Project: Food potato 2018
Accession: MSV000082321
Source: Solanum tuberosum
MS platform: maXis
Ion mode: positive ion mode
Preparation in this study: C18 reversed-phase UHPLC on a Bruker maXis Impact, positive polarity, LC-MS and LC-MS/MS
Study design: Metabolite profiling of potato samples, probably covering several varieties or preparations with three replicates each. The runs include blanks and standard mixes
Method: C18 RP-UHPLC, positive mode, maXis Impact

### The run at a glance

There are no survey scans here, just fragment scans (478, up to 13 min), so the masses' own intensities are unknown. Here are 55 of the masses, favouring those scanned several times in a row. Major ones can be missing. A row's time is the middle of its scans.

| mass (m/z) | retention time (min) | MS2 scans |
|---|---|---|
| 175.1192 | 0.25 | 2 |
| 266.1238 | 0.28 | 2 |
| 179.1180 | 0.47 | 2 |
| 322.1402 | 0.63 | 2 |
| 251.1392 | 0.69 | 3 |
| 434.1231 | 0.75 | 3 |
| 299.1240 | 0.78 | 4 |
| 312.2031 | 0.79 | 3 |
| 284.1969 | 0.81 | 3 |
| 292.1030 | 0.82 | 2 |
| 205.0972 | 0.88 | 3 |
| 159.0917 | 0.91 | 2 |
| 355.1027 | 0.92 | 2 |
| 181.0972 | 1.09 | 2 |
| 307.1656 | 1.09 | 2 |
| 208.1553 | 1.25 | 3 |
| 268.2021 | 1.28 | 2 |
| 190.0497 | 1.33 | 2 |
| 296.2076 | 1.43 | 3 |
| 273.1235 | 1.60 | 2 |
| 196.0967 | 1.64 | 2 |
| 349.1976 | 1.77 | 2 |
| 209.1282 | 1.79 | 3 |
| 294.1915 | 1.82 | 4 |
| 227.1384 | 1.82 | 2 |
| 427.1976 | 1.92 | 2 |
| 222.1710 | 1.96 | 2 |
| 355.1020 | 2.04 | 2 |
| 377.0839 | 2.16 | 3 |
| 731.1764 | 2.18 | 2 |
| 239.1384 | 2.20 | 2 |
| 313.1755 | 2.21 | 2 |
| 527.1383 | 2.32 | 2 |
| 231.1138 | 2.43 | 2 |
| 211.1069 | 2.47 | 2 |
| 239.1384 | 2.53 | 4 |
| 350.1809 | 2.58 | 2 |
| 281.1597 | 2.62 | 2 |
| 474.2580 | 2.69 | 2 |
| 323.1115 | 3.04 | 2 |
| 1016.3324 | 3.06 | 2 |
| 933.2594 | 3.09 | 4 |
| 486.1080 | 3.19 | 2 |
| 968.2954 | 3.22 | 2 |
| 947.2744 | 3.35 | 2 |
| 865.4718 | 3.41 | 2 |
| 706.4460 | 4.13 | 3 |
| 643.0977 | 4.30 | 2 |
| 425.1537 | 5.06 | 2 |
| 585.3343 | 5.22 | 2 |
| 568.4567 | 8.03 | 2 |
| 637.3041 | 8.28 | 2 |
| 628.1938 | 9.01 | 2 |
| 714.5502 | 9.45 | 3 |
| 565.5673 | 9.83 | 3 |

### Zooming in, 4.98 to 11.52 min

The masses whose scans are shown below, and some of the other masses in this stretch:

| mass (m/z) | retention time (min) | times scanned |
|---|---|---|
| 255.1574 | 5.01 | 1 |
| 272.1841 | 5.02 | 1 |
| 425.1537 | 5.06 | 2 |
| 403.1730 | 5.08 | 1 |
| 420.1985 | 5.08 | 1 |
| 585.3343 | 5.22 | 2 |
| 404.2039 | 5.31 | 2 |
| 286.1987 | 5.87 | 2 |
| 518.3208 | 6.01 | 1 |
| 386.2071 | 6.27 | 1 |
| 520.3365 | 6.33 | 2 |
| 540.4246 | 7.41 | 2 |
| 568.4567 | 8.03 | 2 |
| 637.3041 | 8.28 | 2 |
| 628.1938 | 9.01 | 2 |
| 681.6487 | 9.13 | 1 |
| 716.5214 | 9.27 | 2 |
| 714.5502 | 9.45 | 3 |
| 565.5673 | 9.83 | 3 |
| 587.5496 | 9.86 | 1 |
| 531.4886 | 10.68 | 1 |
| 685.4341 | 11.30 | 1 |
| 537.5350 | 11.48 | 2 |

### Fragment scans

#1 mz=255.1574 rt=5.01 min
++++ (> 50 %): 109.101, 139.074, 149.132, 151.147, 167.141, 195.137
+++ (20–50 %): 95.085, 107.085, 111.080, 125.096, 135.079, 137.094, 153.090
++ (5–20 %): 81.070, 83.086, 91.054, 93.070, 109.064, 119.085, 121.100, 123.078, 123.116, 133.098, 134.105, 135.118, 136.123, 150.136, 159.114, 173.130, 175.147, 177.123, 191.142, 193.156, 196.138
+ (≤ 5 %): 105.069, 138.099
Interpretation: Assigned ions: 195.137 C12H19O2+, 149.132 C11H17+, 109.101 C8H13+. Ion formula C14H23O4+; adduct and structure open.

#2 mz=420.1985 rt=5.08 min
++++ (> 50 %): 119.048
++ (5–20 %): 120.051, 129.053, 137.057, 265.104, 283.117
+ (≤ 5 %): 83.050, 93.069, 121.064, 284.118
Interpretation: Assigned product ions: 283.117 C14H19O6+, 119.048 C8H7O+. Ion C22H30NO7+, likely [M+NH4]+ of C22H26O7; structure open.

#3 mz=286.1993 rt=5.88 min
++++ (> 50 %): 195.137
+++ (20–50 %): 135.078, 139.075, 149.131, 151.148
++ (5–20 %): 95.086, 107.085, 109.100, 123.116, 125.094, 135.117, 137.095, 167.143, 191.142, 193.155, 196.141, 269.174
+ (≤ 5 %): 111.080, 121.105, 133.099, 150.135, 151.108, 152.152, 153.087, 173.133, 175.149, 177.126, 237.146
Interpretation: Assigned product ions: 195.137 C12H19O2+, 151.148 C11H19+, 149.131 C11H17+, 139.075 C8H11O2+. Ion C15H28NO4+, likely [M+NH4]+ of C15H24O4; structure open.

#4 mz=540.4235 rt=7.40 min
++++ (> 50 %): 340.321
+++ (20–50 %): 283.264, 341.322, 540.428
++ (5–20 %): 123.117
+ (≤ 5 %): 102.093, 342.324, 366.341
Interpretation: Ion C31H58NO6+, likely [M+H]+ of C31H57NO6; structure open.
Possible structures for C31H57NO6 [M+H]+ (probability):
CCCCCCCCCCCCCCCC(=O)OCCN1C(C)(C)CC(OC(=O)CCC(=O)O)CC1(C)C (in silico) (0.23)
not listed (0.77)

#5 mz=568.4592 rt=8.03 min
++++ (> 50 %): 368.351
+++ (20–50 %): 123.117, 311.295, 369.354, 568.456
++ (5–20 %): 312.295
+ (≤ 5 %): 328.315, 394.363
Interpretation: Ion C33H62NO6+, likely [M+H]+ of C33H61NO6; structure open.
Possible structures for C33H61NO6 [M+H]+ (probability):
CCCCCCCCCCCCCCCCCC(=O)OCCN1C(C)(C)CC(OC(=O)CCC(=O)O)CC1(C)C (in silico) (0.22)
not listed (0.78)

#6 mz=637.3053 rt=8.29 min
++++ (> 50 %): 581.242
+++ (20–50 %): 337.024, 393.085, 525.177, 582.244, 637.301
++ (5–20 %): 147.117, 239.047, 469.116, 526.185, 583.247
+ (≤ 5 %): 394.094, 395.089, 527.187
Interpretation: Fragment formulas: 581.242 C29H43O8P2+, 525.177 C25H35O8P2+, 469.116 C21H27O8P2+, 393.085 C15H23O8P2+, 147.117 C11H15+. Tentative composition C33H51O8P2+.

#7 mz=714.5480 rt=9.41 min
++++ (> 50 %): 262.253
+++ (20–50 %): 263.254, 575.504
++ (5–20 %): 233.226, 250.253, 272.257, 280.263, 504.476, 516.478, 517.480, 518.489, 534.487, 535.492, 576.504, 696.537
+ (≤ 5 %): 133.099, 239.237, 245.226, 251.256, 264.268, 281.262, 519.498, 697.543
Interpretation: Peaks explained: 575.504 C37H67O4+, 534.487 C34H64NO3+, 516.478 C34H62NO2+, 262.253 C18H32N+. A weak lead: HexCer 34:2;O3, C40H75NO9, [M+H]+.

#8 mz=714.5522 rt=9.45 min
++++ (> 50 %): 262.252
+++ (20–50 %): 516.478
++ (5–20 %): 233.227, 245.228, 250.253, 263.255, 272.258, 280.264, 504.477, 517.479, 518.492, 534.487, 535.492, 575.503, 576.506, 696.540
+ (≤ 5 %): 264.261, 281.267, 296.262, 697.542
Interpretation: A weak lead: HexCer 34:2;O3, C40H75NO9, [M+H]+.

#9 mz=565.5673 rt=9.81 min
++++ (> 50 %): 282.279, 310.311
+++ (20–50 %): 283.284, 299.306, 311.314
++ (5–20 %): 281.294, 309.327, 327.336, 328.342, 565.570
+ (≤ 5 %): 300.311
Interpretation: Fragment formulas: 310.311 C20H40NO+, 299.306 C18H39N2O+, 282.279 C18H36NO+. Likely N-[2-(hexadecanoylamino)ethyl]octadecanamide, CCCCCCCCCCCCCCCCCC(=O)NCCNC(=O)CCCCCCCCCCCCCCC or a close isomer (C36H72N2O2, [M+H]+).

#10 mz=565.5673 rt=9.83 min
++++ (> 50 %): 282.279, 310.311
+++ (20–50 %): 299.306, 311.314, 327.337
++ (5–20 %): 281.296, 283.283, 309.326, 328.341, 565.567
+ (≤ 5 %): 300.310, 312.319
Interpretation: Likely N-[2-(hexadecanoylamino)ethyl]octadecanamide, CCCCCCCCCCCCCCCCCC(=O)NCCNC(=O)CCCCCCCCCCCCCCC or a close isomer (C36H72N2O2, [M+H]+). Likely class: Fatty Acyls.

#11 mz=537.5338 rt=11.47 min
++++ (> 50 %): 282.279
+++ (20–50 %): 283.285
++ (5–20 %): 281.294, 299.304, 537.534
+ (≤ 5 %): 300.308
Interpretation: Tentatively N-[2-(hexadecanoylamino)ethyl]hexadecanamide, CCCCCCCCCCCCCCCC(=O)NCCNC(=O)CCCCCCCCCCCCCCC or a related isomer (C34H68N2O2, [M+H]+).

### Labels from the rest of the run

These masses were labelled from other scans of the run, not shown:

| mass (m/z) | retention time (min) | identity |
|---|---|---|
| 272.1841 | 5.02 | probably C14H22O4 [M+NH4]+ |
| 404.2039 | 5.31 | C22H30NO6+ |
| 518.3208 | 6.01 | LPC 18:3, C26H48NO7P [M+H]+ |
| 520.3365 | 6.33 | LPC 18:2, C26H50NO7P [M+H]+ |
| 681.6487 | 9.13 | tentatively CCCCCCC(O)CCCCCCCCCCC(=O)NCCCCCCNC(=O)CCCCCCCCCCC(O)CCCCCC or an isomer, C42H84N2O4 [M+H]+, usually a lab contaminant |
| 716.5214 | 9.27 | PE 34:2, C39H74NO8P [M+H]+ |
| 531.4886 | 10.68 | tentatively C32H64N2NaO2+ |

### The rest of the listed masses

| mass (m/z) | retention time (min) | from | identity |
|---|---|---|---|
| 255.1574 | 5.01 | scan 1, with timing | probably [M+H]+ of the molecule that gives 272.1841 (C14H22O4) |
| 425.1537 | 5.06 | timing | probably [M+Na]+ of the molecule that gives 420.1985 (C22H26O7) |
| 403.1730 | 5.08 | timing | probably [M+H]+ of the molecule that gives 420.1985 (C22H26O7) |
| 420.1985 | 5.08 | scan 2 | probably C22H26O7 [M+NH4]+ |
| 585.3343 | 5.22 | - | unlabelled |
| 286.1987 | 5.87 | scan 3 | probably C15H24O4 [M+NH4]+ |
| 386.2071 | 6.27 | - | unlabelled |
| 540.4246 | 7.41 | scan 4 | probably C31H57NO6 [M+H]+ |
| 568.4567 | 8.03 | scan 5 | probably C33H61NO6 [M+H]+ |
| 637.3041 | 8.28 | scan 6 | tentatively C33H51O8P2+ |
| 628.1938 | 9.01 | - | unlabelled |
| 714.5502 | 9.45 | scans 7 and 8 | tentatively HexCer 34:2;O3, C40H75NO9 [M+H]+ |
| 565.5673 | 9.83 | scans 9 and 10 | likely N-[2-(hexadecanoylamino)ethyl]octadecanamide or an isomer, C36H72N2O2 [M+H]+, usually a lab contaminant |
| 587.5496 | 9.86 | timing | probably [M+Na]+ of the molecule that gives 565.5673 (likely N-[2-(hexadecanoylamino)ethyl]octadecanamide or an isomer), usually a lab contaminant |
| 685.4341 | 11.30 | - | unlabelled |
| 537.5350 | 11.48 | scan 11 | tentatively N-[2-(hexadecanoylamino)ethyl]hexadecanamide or an isomer, C34H68N2O2 [M+H]+, usually a lab contaminant |

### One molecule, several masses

- At 5.02 min, 2 masses probably come from one molecule, C14H22O4: 272.1841 [M+NH4]+ and 255.1574 [M+H]+.
- At 5.08 min, 3 masses probably come from one molecule, C22H26O7: 420.1985 [M+NH4]+, 403.1730 [M+H]+ and 425.1537 [M+Na]+.
- At 9.83 min, 2 masses probably come from one molecule, likely N-[2-(hexadecanoylamino)ethyl]octadecanamide or an isomer (C36H72N2O2), usually a lab contaminant: 565.5673 [M+H]+ and 587.5496 [M+Na]+.